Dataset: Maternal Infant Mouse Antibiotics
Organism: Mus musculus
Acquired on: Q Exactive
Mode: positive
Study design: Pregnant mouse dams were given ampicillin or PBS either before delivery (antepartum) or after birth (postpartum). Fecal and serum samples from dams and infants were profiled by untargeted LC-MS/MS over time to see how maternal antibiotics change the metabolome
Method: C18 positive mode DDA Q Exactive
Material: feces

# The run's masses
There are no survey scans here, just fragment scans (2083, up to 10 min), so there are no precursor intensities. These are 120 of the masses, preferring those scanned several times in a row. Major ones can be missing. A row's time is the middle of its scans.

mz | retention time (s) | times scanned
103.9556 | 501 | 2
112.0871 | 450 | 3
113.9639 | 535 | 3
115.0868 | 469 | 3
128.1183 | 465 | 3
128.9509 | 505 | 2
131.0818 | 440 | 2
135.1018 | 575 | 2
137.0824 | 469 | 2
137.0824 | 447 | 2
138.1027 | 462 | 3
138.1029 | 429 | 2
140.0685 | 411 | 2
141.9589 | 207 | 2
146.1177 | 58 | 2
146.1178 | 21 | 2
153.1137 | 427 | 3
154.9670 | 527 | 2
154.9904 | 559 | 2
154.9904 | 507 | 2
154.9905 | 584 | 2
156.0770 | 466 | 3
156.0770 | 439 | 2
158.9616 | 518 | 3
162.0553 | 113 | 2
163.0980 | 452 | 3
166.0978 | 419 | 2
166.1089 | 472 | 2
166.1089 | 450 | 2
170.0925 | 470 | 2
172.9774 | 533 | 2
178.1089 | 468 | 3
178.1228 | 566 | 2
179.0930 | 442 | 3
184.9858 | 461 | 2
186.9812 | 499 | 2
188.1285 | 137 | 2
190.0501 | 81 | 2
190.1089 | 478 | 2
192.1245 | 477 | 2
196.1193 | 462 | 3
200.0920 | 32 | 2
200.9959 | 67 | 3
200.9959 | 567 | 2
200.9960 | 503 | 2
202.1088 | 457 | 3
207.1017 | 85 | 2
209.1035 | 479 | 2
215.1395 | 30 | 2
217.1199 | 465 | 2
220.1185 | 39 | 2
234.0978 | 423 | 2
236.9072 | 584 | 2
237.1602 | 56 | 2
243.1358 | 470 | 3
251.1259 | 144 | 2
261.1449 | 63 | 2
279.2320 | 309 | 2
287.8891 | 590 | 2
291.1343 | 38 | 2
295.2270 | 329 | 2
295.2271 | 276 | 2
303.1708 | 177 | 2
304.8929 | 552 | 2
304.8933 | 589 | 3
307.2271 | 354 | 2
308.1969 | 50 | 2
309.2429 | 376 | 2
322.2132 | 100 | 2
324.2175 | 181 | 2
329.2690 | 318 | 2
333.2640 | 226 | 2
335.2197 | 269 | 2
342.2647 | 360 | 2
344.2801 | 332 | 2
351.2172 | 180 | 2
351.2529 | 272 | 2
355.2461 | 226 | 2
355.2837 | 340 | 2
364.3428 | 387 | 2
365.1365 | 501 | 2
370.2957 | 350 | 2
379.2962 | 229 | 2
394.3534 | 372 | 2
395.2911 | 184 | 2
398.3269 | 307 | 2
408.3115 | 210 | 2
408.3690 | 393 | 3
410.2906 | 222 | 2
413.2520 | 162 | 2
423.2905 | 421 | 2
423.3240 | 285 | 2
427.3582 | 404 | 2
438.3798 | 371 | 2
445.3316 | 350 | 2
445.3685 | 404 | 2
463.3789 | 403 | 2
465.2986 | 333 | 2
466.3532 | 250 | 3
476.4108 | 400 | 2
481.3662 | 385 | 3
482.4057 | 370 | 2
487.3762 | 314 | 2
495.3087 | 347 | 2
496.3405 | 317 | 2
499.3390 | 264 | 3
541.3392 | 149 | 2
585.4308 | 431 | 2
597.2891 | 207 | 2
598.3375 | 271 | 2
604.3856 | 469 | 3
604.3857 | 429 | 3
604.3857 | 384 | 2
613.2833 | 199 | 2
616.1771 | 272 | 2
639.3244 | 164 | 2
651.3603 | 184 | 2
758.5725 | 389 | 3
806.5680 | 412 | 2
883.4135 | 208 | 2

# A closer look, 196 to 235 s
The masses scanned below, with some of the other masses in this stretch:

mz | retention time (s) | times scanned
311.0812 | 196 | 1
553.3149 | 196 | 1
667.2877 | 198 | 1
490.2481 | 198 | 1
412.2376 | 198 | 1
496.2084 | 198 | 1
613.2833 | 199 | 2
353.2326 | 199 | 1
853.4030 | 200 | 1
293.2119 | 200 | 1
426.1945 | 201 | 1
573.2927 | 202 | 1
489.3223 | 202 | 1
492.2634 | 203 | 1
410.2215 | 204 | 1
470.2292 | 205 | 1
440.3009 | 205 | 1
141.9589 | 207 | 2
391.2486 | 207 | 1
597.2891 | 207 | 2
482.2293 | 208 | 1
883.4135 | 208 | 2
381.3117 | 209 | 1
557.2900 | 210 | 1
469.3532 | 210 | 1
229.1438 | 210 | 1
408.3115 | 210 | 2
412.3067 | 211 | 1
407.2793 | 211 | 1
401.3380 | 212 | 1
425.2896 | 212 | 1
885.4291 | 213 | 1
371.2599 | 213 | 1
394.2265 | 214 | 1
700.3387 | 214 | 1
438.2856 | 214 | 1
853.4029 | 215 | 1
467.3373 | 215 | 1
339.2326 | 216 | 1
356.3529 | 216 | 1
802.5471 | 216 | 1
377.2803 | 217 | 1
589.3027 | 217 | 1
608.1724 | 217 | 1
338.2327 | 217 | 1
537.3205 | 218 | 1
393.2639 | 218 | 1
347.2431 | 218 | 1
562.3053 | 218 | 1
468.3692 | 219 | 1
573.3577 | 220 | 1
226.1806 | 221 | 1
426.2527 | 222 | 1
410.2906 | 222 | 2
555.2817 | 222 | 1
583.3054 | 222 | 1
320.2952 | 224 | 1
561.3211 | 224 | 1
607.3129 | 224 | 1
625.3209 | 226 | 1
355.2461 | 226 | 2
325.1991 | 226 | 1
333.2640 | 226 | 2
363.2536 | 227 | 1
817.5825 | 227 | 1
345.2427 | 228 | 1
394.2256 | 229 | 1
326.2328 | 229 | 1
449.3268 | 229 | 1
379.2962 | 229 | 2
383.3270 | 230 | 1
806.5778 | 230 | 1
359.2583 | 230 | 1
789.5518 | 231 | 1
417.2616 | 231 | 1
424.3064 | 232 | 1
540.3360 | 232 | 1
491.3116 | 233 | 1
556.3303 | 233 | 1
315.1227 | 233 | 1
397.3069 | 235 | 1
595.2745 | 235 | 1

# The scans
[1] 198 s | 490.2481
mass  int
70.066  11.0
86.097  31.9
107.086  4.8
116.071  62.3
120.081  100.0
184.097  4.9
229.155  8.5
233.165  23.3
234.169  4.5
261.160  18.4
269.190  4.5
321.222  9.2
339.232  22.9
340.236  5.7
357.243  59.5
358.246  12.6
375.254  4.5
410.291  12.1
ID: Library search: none. No formula scored well. Precursor loses SO3 to 410.291. Small ions: 120.081 C8H10N+, 116.071 C5H10NO2+, 86.097 C5H12N+, 70.066 C4H8N+.

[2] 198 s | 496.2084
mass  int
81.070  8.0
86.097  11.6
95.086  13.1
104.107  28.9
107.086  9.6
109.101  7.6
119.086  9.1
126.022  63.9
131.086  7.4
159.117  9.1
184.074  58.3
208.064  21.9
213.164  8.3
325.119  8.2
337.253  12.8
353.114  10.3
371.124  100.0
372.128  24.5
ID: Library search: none. No formula scored well. Small ions: 159.117 C12H15+, 131.086 C10H11+, 119.086 C9H11+, 109.101 C8H13+, 107.086 C8H11+, 104.107 C5H14NO+, 95.086 C7H11+, 86.097 C5H12N+, 81.070 C6H9+.

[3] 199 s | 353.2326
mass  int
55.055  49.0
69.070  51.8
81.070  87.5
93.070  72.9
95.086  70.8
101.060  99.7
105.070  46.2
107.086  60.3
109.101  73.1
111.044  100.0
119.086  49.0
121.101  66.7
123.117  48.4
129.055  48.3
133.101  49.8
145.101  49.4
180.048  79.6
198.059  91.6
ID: Likely formula C20H32O5 ([M+H]+, ion C20H33O5+).
Peak formulas, by exact mass: m/z 55.055 C4H7+; m/z 69.070 C5H9+; m/z 81.070 C6H9+; m/z 93.070 C7H9+; m/z 95.086 C7H11+; m/z 101.060 C5H9O2+; m/z 105.070 C8H9+; m/z 107.086 C8H11+; m/z 109.101 C8H13+; m/z 111.044 C6H7O2+; m/z 119.086 C9H11+; m/z 123.117 C9H15+; m/z 129.055 C6H9O3+; m/z 133.101 C10H13+; m/z 145.101 C11H13+
Possible structures for C20H32O5 [M+H]+ (probability): CC1CCC2C(C)(CO)C(O)CCC2(C)C12CCC1(COC(=O)C1)O2 (0.12); CC1CC(O)C2C(C)(C)C(O)CCC2(C)C12CCC1(COC(=O)C1)O2 (in silico) (0.08); 9,13-Epoxy-3,18-dihydroxy-15,16-labdanolide, CC1CCC2C(C)(CO)C(O)CCC2(C)C12CC1(COC(=O)C1)CO2 (0.03); something else (0.77)

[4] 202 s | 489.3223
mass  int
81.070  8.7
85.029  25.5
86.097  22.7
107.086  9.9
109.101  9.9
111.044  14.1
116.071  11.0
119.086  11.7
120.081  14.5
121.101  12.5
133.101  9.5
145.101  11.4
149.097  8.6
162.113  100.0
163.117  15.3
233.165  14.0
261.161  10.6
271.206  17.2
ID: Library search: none. No formula scored well. Small ions: 162.113 C7H16NO3+, 149.097 C10H13O+, 145.101 C11H13+, 133.101 C10H13+, 120.081 C8H10N+, 119.086 C9H11+, 116.071 C5H10NO2+, 111.044 C6H7O2+, 109.101 C8H13+, 107.086 C8H11+, 86.097 C5H12N+, 85.029 C4H5O2+, 81.070 C6H9+.

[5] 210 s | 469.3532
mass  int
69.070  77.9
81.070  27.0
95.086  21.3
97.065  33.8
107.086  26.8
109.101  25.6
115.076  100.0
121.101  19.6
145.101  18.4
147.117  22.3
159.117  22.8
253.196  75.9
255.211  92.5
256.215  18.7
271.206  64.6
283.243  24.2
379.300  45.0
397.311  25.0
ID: Likely formula C27H48O6 ([M+H]+, ion C27H49O6+). Class: Steroids and steroid derivatives.
Peak formulas, by exact mass: m/z 69.070 C5H9+; m/z 81.070 C6H9+; m/z 95.086 C7H11+; m/z 97.065 C6H9O+; m/z 107.086 C8H11+; m/z 109.101 C8H13+; m/z 115.076 C6H11O2+; m/z 145.101 C11H13+; m/z 147.117 C11H15+; m/z 159.117 C12H15+; m/z 253.196 C19H25+; m/z 255.211 C19H27+; m/z 379.300 C27H39O+; m/z 397.311 C27H41O2+

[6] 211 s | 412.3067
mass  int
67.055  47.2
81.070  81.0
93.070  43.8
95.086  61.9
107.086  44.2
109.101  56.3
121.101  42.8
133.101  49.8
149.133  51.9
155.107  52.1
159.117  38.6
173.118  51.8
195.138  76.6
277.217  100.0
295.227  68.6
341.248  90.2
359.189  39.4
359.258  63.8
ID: Best ion formula, uncertain: C23H42NO5+.
Peak formulas, by exact mass: m/z 67.055 C5H7+; m/z 81.070 C6H9+; m/z 93.070 C7H9+; m/z 95.086 C7H11+; m/z 107.086 C8H11+; m/z 109.101 C8H13+; m/z 133.101 C10H13+; m/z 149.133 C11H17+; m/z 155.107 C9H15O2+; m/z 159.117 C12H15+; m/z 173.118 C9H17O3+; m/z 195.138 C12H19O2+; m/z 277.217 C18H29O2+; m/z 295.227 C18H31O3+; m/z 341.248 C23H33O2+; m/z 359.258 C23H35O3+

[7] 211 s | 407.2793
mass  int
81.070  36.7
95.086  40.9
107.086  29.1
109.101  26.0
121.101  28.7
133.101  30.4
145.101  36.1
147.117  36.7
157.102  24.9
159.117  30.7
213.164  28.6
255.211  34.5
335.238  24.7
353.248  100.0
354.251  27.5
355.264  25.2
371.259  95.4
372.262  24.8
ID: Likely formula C24H38O5 ([M+H]+, ion C24H39O5+). Class: Steroids and steroid derivatives.
Peak formulas, by exact mass: m/z 81.070 C6H9+; m/z 95.086 C7H11+; m/z 107.086 C8H11+; m/z 109.101 C8H13+; m/z 133.101 C10H13+; m/z 145.101 C11H13+; m/z 147.117 C11H15+; m/z 157.102 C12H13+; m/z 159.117 C12H15+; m/z 213.164 C16H21+; m/z 255.211 C19H27+; m/z 335.238 C24H31O+; m/z 353.248 C24H33O2+; m/z 371.259 C24H35O3+
Possible structures for C24H38O5 [M+H]+ (probability): CC(CCC(=O)O)C1CCC2C3C(=O)C(O)C4CC(O)CCC4(C)C3CCC12C (0.14); 3alpha,12beta-Dihydroxy-11-oxo-5beta-cholan-24-oic Acid, CC(CCC(=O)O)C1CCC2C3CCC4CC(O)CCC4(C)C3C(=O)C(O)C12C (0.06); 7-Ketodeoxycholic acid, CC(CCC(=O)O)C1CCC2C3C(=O)CC4CC(O)CCC4(C)C3CC(O)C12C (0.04); CC(CCC(=O)O)C1CCC2C3CCC4CC(O)CCC4(C)C3CC(=O)OC12C (0.04); something else (0.72)

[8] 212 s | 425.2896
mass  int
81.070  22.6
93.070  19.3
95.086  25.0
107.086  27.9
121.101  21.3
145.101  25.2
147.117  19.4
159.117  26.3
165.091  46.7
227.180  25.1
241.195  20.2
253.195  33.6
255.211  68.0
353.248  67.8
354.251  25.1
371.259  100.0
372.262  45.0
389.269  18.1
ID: Likely formula C24H40O6 ([M+H]+, ion C24H41O6+). Class: Steroids and steroid derivatives.
Peak formulas, by exact mass: m/z 81.070 C6H9+; m/z 93.070 C7H9+; m/z 95.086 C7H11+; m/z 107.086 C8H11+; m/z 145.101 C11H13+; m/z 147.117 C11H15+; m/z 159.117 C12H15+; m/z 165.091 C10H13O2+; m/z 227.180 C17H23+; m/z 353.248 C24H33O2+; m/z 371.259 C24H35O3+; m/z 389.269 C24H37O4+

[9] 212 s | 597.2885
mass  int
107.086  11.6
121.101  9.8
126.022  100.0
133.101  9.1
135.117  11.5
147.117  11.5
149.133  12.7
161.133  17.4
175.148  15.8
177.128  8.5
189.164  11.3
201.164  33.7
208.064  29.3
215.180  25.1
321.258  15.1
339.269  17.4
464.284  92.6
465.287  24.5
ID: [M+NH4]+ of C26H45NO9S2: Taurochenodeoxycholic acid 3-sulfate, CC(CCC(=O)NCCS(=O)(=O)O)C1CCC2C3C(O)CC4CC(OS(=O)(=O)O)CCC4(C)C3CCC12C, or an isomer much like it. Class: Steroids and steroid derivatives.
Peak formulas, by exact mass: m/z 107.086 C8H11+; m/z 126.022 C2H8NO3S+; m/z 133.101 C10H13+; m/z 135.117 C10H15+; m/z 147.117 C11H15+; m/z 149.133 C11H17+; m/z 161.133 C12H17+; m/z 175.148 C13H19+; m/z 177.128 C12H17O+; m/z 189.164 C14H21+; m/z 201.164 C15H21+; m/z 208.064 C7H14NO4S+; m/z 215.180 C16H23+; m/z 339.269 C24H35O+
Possible structures for C26H45NO9S2 [M+NH4]+ (probability): Taurochenodeoxycholic acid 3-sulfate, CC(CCC(=O)NCCS(=O)(=O)O)C1CCC2C3C(O)CC4CC(OS(=O)(=O)O)CCC4(C)C3CCC12C (0.38); Taurochenodeoxycholic acid 7-sulfate, CC(CCC(=O)NCCS(=O)(=O)O)C1CCC2C3C(OS(=O)(=O)O)CC4CC(O)CCC4(C)C3CCC12C (0.12); taurodeoxycholic acid 3-sulfate, CC(CCC(=O)NCCS(=O)(=O)O)C1CCC2C3CCC4CC(OS(=O)(=O)O)CCC4(C)C3CC(O)C12C (0.09); something else (0.41)

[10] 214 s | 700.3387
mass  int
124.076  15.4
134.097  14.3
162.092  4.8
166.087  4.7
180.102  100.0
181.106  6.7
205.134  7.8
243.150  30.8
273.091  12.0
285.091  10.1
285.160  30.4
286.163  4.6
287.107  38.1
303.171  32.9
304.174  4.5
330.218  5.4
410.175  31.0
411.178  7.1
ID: Likely formula C35H49N5O8S ([M+H]+, ion C35H50N5O8S+). Class: Tetrapyrroles and derivatives.
Peak formulas, by exact mass: m/z 124.076 C7H10NO+; m/z 134.097 C9H12N+; m/z 162.092 C10H12NO+; m/z 166.087 C9H12NO2+; m/z 180.102 C10H14NO2+; m/z 205.134 C12H17N2O+; m/z 243.150 C15H19N2O+; m/z 303.171 C17H23N2O3+; m/z 330.218 C19H28N3O2+; m/z 410.175 C19H28N3O5S+
Possible structures for C35H49N5O8S [M+H]+ (probability): CCC1=C(C)C(Cc2[nH]c(Cc3[nH]c(CC4NC(=O)C(C)=C4CC)c(C)c3CCC(=O)O)c(CCC(=O)NCCS(=O)(=O)O)c2C)NC1=O (in silico) (0.06); CCC1=C(C)C(Cc2[nH]c(Cc3[nH]c(CC4NC(=O)C(C)=C4CC)c(C)c3CCC(=O)NCCS(=O)(=O)O)c(CCC(=O)O)c2C)NC1=O (in silico) (0.05); something else (0.89)

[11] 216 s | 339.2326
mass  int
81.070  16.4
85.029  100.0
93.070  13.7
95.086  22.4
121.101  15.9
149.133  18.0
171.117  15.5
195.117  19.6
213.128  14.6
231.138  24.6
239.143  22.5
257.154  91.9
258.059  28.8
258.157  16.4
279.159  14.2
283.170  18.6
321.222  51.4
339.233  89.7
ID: Composition C23H31O2+; not identified further. Another ion of the same compound would help confirm this.
Peak formulas, by exact mass: m/z 81.070 C6H9+; m/z 85.029 C4H5O2+; m/z 93.070 C7H9+; m/z 95.086 C7H11+; m/z 149.133 C11H17+; m/z 171.117 C13H15+; m/z 195.117 C15H15+; m/z 213.128 C15H17O+; m/z 231.138 C15H19O2+; m/z 239.143 C17H19O+; m/z 257.154 C17H21O2+; m/z 283.170 C19H23O2+; m/z 321.222 C23H29O+; m/z 339.233 precursor

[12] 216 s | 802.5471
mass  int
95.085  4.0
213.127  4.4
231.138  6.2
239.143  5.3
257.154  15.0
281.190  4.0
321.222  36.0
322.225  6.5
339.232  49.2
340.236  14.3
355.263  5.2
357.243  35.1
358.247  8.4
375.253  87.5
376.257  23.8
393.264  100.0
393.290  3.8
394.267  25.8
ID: Likely formula C23H36O5 ([2M+NH4]+, ion C46H76NO10+). Class: Steroids and steroid derivatives. Another ion of the same compound would help confirm this.
Peak formulas, by exact mass: m/z 95.085 C7H11+; m/z 213.127 C15H17O+; m/z 231.138 C15H19O2+; m/z 239.143 C17H19O+; m/z 257.154 C17H21O2+; m/z 321.222 C23H29O+; m/z 339.232 C23H31O2+; m/z 355.263 C24H35O2+; m/z 357.243 C23H33O3+; m/z 375.253 C23H35O4+; m/z 393.264 C23H37O5+

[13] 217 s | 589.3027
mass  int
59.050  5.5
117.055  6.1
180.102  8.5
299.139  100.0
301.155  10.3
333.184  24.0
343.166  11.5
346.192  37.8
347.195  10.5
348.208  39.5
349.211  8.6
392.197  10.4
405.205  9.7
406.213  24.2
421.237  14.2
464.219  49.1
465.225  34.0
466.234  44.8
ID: Likely formula C33H40N4O6 ([M+H]+, ion C33H41N4O6+). Class: Tetrapyrroles and derivatives.
Peak formulas, by exact mass: m/z 59.050 C3H7O+; m/z 117.055 C5H9O3+; m/z 180.102 C10H14NO2+; m/z 299.139 C17H19N2O3+; m/z 301.155 C17H21N2O3+; m/z 333.184 C21H23N3O+•; m/z 343.166 C19H23N2O4+; m/z 346.192 C22H24N3O+; m/z 348.208 C22H26N3O+; m/z 392.197 C23H26N3O3+; m/z 406.213 C24H28N3O3+; m/z 421.237 C25H31N3O3+•; m/z 464.219 C26H30N3O5+; m/z 466.234 C26H32N3O5+

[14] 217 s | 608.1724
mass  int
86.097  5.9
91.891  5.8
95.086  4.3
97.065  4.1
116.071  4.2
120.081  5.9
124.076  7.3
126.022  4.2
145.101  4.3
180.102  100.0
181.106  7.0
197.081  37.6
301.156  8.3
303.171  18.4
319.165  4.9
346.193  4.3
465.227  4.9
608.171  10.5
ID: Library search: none. Candidate ion formulas, none certain: C26H30N3O14+, score 0.16. Small ions: 124.076 C7H10NO+, 120.081 C8H10N+, 86.097 C5H12N+.

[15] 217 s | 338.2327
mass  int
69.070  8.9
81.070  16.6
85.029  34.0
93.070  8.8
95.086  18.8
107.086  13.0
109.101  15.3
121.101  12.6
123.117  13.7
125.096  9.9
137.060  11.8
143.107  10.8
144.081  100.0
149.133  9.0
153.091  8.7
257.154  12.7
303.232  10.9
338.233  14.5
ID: Best ion formula, uncertain: C19H32NO4+.
Peak formulas, by exact mass: m/z 69.070 C5H9+; m/z 81.070 C6H9+; m/z 85.029 C4H5O2+; m/z 93.070 C7H9+; m/z 95.086 C7H11+; m/z 107.086 C8H11+; m/z 109.101 C8H13+; m/z 123.117 C9H15+; m/z 125.096 C8H13O+; m/z 137.060 C8H9O2+; m/z 143.107 C8H15O2+; m/z 144.081 C10H10N+; m/z 149.133 C11H17+; m/z 153.091 C9H13O2+; m/z 257.154 C17H21O2+; m/z 338.233 precursor

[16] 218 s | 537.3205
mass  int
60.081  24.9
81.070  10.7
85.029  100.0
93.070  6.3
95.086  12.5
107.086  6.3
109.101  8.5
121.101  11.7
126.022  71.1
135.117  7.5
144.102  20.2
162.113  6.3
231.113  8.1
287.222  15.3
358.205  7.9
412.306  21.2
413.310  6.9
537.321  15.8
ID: Likely formula C25H48N2O8S ([M+H]+, ion C25H49N2O8S+). Class: Fatty Acyls.
Peak formulas, by exact mass: m/z 60.081 C3H10N+; m/z 81.070 C6H9+; m/z 85.029 C4H5O2+; m/z 93.070 C7H9+; m/z 95.086 C7H11+; m/z 107.086 C8H11+; m/z 109.101 C8H13+; m/z 126.022 C2H8NO3S+; m/z 135.117 C10H15+; m/z 144.102 C7H14NO2+; m/z 162.113 C7H16NO3+; m/z 231.113 C13H15N2O2+; m/z 287.222 C16H31O4+; m/z 358.205 C18H32NO4S+; m/z 412.306 C23H42NO5+; m/z 537.321 precursor
Possible structures for C25H48N2O8S [M+H]+ (probability): C[N+](C)(C)CC(CC(=O)[O-])OC(=O)CCCCCCCCCCCCCCC(=O)NCCS(=O)(=O)O (in silico) (0.21); something else (0.79)

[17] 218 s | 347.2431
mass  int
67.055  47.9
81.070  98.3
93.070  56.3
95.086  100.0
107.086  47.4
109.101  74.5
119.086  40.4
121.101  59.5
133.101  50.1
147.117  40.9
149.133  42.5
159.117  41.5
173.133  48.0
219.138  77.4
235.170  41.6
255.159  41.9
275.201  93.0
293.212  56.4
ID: Likely formula C18H34O6 ([M+H]+, ion C18H35O6+).
Peak formulas, by exact mass: m/z 67.055 C5H7+; m/z 81.070 C6H9+; m/z 93.070 C7H9+; m/z 95.086 C7H11+; m/z 107.086 C8H11+; m/z 109.101 C8H13+; m/z 119.086 C9H11+; m/z 133.101 C10H13+; m/z 147.117 C11H15+; m/z 149.133 C11H17+; m/z 159.117 C12H15+; m/z 173.133 C13H17+; m/z 235.170 C15H23O2+; m/z 275.201 C18H27O2+; m/z 293.212 C18H29O3+

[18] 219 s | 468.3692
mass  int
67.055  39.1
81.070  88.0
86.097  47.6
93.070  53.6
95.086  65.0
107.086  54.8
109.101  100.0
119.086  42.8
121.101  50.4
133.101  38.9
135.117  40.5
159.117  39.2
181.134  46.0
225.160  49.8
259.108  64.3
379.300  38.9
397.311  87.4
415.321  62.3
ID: Composition C27H50NO5+; not identified further. Class: Steroids and steroid derivatives.
Peak formulas, by exact mass: m/z 67.055 C5H7+; m/z 81.070 C6H9+; m/z 93.070 C7H9+; m/z 95.086 C7H11+; m/z 107.086 C8H11+; m/z 109.101 C8H13+; m/z 119.086 C9H11+; m/z 133.101 C10H13+; m/z 135.117 C10H15+; m/z 159.117 C12H15+; m/z 379.300 C27H39O+; m/z 397.311 C27H41O2+; m/z 415.321 C27H43O3+

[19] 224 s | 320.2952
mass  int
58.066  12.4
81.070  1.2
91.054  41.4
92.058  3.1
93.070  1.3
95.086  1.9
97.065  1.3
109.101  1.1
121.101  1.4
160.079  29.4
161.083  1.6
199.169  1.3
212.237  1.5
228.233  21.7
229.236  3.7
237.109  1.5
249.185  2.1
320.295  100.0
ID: Likely formula C21H38NO ([M]+, ion C21H38NO+). Class: Benzene and substituted derivatives.
Peak formulas, by exact mass: m/z 58.066 C3H8N+; m/z 91.054 C7H7+; m/z 95.086 C7H11+; m/z 228.233 C14H30NO+; m/z 320.295 precursor
Possible structures for C21H38NO [M]+ (probability): benzyl-(12-hydroxydodecyl)-dimethylazanium, C[N+](C)(CCCCCCCCCCCCO)Cc1ccccc1 (0.49); benzyl-(11-hydroxydodecyl)-dimethylazanium, CC(O)CCCCCCCCCC[N+](C)(C)Cc1ccccc1 (0.08); benzyl-(2-hydroxydodecyl)-dimethylazanium, CCCCCCCCCCC(O)C[N+](C)(C)Cc1ccccc1 (0.05); something else (0.38)

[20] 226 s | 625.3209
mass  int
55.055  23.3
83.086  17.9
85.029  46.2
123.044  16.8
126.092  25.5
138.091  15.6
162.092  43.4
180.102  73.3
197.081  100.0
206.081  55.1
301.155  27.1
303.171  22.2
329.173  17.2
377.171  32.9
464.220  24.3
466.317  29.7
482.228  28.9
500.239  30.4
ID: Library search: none. No formula scored well. Small ions: 138.091 C8H12NO+, 126.092 C7H12NO+, 123.044 C7H7O2+, 85.029 C4H5O2+, 83.086 C6H11+, 55.055 C4H7+.

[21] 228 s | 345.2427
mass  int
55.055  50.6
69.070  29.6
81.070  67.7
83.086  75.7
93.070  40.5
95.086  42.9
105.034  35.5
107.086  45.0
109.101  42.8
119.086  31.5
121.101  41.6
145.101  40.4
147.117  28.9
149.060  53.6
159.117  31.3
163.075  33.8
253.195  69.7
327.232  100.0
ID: Composition C22H33O3+; not identified further.
Peak formulas, by exact mass: m/z 55.055 C4H7+; m/z 69.070 C5H9+; m/z 81.070 C6H9+; m/z 83.086 C6H11+; m/z 93.070 C7H9+; m/z 95.086 C7H11+; m/z 105.034 C7H5O+; m/z 107.086 C8H11+; m/z 109.101 C8H13+; m/z 119.086 C9H11+; m/z 145.101 C11H13+; m/z 147.117 C11H15+; m/z 149.060 C9H9O2+; m/z 159.117 C12H15+; m/z 163.075 C10H11O2+; m/z 253.195 C19H25+; m/z 327.232 C22H31O2+

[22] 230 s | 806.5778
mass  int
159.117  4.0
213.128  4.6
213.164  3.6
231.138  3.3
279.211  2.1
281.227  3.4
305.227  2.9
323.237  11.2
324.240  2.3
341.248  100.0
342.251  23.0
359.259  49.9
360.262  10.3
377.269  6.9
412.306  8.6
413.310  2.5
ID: Best ion formula, uncertain: C46H80NO10+. Another ion of the same compound would help confirm this.
Peak formulas, by exact mass: m/z 159.117 C12H15+; m/z 213.128 C15H17O+; m/z 323.237 C23H31O+; m/z 341.248 C23H33O2+; m/z 359.259 C23H35O3+; m/z 377.269 C23H37O4+; m/z 412.306 C23H42NO5+

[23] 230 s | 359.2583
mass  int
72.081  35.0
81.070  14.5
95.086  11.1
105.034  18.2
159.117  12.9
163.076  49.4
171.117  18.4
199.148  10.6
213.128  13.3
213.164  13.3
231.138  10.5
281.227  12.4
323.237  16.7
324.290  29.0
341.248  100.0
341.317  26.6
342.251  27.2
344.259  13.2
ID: Composition C23H35O3+; not identified further.
Peak formulas, by exact mass: m/z 81.070 C6H9+; m/z 95.086 C7H11+; m/z 105.034 C7H5O+; m/z 159.117 C12H15+; m/z 163.076 C10H11O2+; m/z 171.117 C13H15+; m/z 199.148 C15H19+; m/z 213.128 C15H17O+; m/z 213.164 C16H21+; m/z 231.138 C15H19O2+; m/z 281.227 C21H29+; m/z 323.237 C23H31O+; m/z 341.248 C23H33O2+

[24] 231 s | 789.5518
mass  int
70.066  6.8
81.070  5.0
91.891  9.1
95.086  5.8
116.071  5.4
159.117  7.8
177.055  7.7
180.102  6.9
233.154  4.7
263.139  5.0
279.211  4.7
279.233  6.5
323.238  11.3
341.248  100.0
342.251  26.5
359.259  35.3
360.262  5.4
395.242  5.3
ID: Composition C46H77O10+; not identified further. Class: Steroids and steroid derivatives.
Peak formulas, by exact mass: m/z 81.070 C6H9+; m/z 95.086 C7H11+; m/z 159.117 C12H15+; m/z 177.055 C10H9O3+; m/z 233.154 C15H21O2+; m/z 279.211 C21H27+; m/z 279.233 C18H31O2+; m/z 323.238 C23H31O+; m/z 341.248 C23H33O2+; m/z 359.259 C23H35O3+; m/z 395.242 C22H35O6+

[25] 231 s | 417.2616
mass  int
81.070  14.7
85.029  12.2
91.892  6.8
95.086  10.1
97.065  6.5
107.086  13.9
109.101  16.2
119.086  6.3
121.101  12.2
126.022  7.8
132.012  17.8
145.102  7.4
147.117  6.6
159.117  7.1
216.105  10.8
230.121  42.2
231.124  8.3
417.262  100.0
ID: Composition C23H38NaO5+; not identified further. Class: Steroids and steroid derivatives. Another ion of the same compound would help confirm this.
Peak formulas, by exact mass: m/z 81.070 C6H9+; m/z 85.029 C4H5O2+; m/z 95.086 C7H11+; m/z 97.065 C6H9O+; m/z 107.086 C8H11+; m/z 109.101 C8H13+; m/z 119.086 C9H11+; m/z 145.102 C11H13+; m/z 147.117 C11H15+; m/z 159.117 C12H15+; m/z 417.262 precursor

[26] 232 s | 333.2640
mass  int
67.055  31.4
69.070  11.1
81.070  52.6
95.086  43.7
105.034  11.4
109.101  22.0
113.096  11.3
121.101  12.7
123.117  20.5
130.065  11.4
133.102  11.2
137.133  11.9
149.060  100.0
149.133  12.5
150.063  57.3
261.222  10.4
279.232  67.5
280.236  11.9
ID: Composition C18H37O5+; not identified further. Class: Fatty Acyls.
Peak formulas, by exact mass: m/z 67.055 C5H7+; m/z 69.070 C5H9+; m/z 81.070 C6H9+; m/z 95.086 C7H11+; m/z 105.034 C7H5O+; m/z 109.101 C8H13+; m/z 113.096 C7H13O+; m/z 123.117 C9H15+; m/z 133.102 C10H13+; m/z 137.133 C10H17+; m/z 149.133 C11H17+; m/z 261.222 C18H29O+; m/z 279.232 C18H31O2+

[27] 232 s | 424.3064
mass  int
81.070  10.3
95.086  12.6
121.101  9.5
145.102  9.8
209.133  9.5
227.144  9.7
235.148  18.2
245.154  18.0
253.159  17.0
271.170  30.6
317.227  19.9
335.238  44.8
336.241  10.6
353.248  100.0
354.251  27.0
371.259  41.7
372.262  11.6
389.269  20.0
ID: Tentatively 7-Ketodeoxycholic acid, CC(CCC(=O)O)C1CCC2C3C(=O)CC4CC(O)CCC4(C)C3CC(O)C12C (C24H38O5, [M+NH4]+). Class: Steroids and steroid derivatives.
Peak formulas, by exact mass: m/z 81.070 C6H9+; m/z 95.086 C7H11+; m/z 145.102 C11H13+; m/z 209.133 C16H17+; m/z 227.144 C16H19O+; m/z 335.238 C24H31O+; m/z 353.248 C24H33O2+; m/z 371.259 C24H35O3+; m/z 389.269 C24H37O4+
Possible structures for C24H38O5 [M+NH4]+ (probability): 7-Ketodeoxycholic acid, CC(CCC(=O)O)C1CCC2C3C(=O)CC4CC(O)CCC4(C)C3CC(O)C12C (0.65); something else (0.35)

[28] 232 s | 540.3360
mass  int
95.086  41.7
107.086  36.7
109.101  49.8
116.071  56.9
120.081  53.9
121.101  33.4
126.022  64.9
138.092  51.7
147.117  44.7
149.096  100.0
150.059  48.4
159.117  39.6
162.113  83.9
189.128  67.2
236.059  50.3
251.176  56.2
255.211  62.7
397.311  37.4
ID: Best ion formula, uncertain: C29H50NO6S+. Another ion of the same compound would help confirm this.
Peak formulas, by exact mass: m/z 95.086 C7H11+; m/z 107.086 C8H11+; m/z 109.101 C8H13+; m/z 116.071 C5H10NO2+; m/z 120.081 C8H10N+; m/z 126.022 C2H8NO3S+; m/z 138.092 C8H12NO+; m/z 147.117 C11H15+; m/z 149.096 C10H13O+; m/z 150.059 C5H12NO2S+; m/z 159.117 C12H15+; m/z 162.113 C7H16NO3+; m/z 189.128 C13H17O+; m/z 236.059 C8H14NO5S+; m/z 255.211 C19H27+; m/z 397.311 C27H41O2+

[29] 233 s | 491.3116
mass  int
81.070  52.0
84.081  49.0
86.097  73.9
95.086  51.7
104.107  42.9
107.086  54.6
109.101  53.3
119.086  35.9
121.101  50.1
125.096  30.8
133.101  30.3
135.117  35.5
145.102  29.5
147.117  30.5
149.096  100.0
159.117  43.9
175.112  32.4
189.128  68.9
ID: Best ion formula, uncertain: C27H43N2O6+. This scan alone may not settle the call.
Peak formulas, by exact mass: m/z 81.070 C6H9+; m/z 84.081 C5H10N+; m/z 86.097 C5H12N+; m/z 95.086 C7H11+; m/z 104.107 C5H14NO+; m/z 107.086 C8H11+; m/z 109.101 C8H13+; m/z 119.086 C9H11+; m/z 125.096 C8H13O+; m/z 133.101 C10H13+; m/z 135.117 C10H15+; m/z 145.102 C11H13+; m/z 147.117 C11H15+; m/z 149.096 C10H13O+; m/z 159.117 C12H15+; m/z 175.112 C12H15O+; m/z 189.128 C13H17O+

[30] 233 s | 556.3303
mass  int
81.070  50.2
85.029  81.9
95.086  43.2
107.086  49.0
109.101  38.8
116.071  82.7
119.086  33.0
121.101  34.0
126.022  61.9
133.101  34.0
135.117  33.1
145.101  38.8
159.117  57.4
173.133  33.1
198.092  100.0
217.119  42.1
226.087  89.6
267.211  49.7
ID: Best ion formula, uncertain: C29H50NO7S+.
Peak formulas, by exact mass: m/z 81.070 C6H9+; m/z 85.029 C4H5O2+; m/z 95.086 C7H11+; m/z 107.086 C8H11+; m/z 109.101 C8H13+; m/z 116.071 C5H10NO2+; m/z 119.086 C9H11+; m/z 126.022 C2H8NO3S+; m/z 133.101 C10H13+; m/z 135.117 C10H15+; m/z 145.101 C11H13+; m/z 159.117 C12H15+; m/z 173.133 C13H17+; m/z 198.092 C13H12NO+; m/z 226.087 C14H12NO2+; m/z 267.211 C20H27+

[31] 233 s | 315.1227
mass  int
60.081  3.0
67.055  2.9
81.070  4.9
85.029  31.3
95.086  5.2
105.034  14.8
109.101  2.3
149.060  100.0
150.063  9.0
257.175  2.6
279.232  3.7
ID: [M+H]+ of C18H18O5, probably Diethylene glycol dibenzoate, O=C(OCCOCCOC(=O)c1ccccc1)c1ccccc1.
Peak formulas, by exact mass: m/z 81.070 C6H9+; m/z 85.029 C4H5O2+; m/z 95.086 C7H11+; m/z 105.034 C7H5O+ benzoyl; m/z 149.060 C9H9O2+
Possible structures for C18H18O5 [M+H]+ (probability): Diethylene glycol dibenzoate, O=C(OCCOCCOC(=O)c1ccccc1)c1ccccc1 (0.80); something else (0.20)

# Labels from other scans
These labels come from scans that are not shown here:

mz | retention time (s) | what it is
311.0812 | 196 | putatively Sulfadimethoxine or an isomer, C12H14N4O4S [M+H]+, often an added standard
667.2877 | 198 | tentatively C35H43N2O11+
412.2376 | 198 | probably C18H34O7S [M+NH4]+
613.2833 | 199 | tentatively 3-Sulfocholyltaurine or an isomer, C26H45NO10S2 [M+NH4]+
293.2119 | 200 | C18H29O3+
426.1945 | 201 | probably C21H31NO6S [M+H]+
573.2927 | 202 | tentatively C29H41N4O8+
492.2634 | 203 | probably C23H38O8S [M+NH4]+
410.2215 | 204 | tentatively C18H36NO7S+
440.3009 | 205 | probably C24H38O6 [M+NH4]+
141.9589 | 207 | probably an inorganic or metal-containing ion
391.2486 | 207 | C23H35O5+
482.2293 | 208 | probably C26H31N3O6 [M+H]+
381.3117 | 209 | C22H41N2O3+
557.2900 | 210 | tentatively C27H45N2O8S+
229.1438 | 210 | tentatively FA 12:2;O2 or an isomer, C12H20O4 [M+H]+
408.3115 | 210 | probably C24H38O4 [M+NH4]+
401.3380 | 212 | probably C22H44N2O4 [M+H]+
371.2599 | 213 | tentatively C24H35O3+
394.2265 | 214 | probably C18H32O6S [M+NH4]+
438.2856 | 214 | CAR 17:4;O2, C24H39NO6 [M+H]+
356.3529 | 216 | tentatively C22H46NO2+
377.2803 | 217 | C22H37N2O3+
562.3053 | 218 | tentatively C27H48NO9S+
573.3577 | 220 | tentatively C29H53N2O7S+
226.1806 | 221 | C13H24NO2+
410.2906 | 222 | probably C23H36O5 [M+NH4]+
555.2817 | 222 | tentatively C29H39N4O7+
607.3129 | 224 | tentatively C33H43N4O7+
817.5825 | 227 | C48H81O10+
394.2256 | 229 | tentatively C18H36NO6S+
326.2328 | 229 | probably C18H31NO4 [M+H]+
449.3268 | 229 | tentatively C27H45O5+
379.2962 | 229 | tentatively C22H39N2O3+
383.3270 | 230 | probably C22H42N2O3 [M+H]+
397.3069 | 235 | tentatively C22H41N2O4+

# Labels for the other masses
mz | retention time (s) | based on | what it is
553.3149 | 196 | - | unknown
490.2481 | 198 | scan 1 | unknown
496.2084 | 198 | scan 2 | unknown
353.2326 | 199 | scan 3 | probably C20H32O5 [M+H]+
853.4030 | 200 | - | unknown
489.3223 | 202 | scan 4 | unknown
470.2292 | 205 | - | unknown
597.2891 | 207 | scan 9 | Taurochenodeoxycholic acid 3-sulfate or an isomer, C26H45NO9S2 [M+NH4]+
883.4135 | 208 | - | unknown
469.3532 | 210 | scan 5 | probably C27H48O6 [M+H]+
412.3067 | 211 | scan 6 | tentatively C23H42NO5+
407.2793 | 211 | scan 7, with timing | probably [M+H-H2O]+ of the molecule that gives 425.2896 (C24H40O6)
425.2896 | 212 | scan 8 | probably C24H40O6 [M+H]+
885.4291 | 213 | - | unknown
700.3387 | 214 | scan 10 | probably C35H49N5O8S [M+H]+
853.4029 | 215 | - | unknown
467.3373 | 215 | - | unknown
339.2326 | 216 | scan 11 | probably C23H31O2+
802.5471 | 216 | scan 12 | probably C23H36O5 [2M+NH4]+
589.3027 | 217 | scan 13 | probably C33H40N4O6 [M+H]+
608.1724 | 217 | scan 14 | unknown
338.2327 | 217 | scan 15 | tentatively C19H32NO4+
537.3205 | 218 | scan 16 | probably C25H48N2O8S [M+H]+
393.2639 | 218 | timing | probably [M+H]+ of the molecule that gives 410.2906 (C23H36O5)
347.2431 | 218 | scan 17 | probably C18H34O6 [M+H]+
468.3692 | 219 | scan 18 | C27H50NO5+
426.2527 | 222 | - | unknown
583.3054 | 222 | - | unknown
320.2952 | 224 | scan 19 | probably C21H38NO [M]+
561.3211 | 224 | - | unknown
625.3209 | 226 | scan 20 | unknown
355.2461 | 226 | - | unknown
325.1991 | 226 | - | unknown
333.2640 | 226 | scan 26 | C18H37O5+
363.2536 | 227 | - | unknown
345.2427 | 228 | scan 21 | C22H33O3+
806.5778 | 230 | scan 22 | tentatively C46H80NO10+
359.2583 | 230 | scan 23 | C23H35O3+
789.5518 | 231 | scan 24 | C46H77O10+
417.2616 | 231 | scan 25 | probably C23H38NaO5+
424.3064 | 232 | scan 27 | tentatively 7-Ketodeoxycholic acid, C24H38O5 [M+NH4]+
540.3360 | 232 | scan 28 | tentatively C29H50NO6S+
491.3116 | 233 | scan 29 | tentatively C27H43N2O6+
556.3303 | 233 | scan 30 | tentatively C29H50NO7S+
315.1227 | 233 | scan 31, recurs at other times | likely Diethylene glycol dibenzoate, C18H18O5 [M+H]+, usually a lab contaminant (perhaps background, or a peak's tail)
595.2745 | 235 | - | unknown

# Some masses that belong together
- At 212 s, 2 masses probably come from one molecule, C24H40O6: 425.2896 [M+H]+ and 407.2793 [M+H-H2O]+.
- At 222 s, 2 masses probably come from one molecule, C23H36O5: 410.2906 [M+NH4]+ and 393.2639 [M+H]+.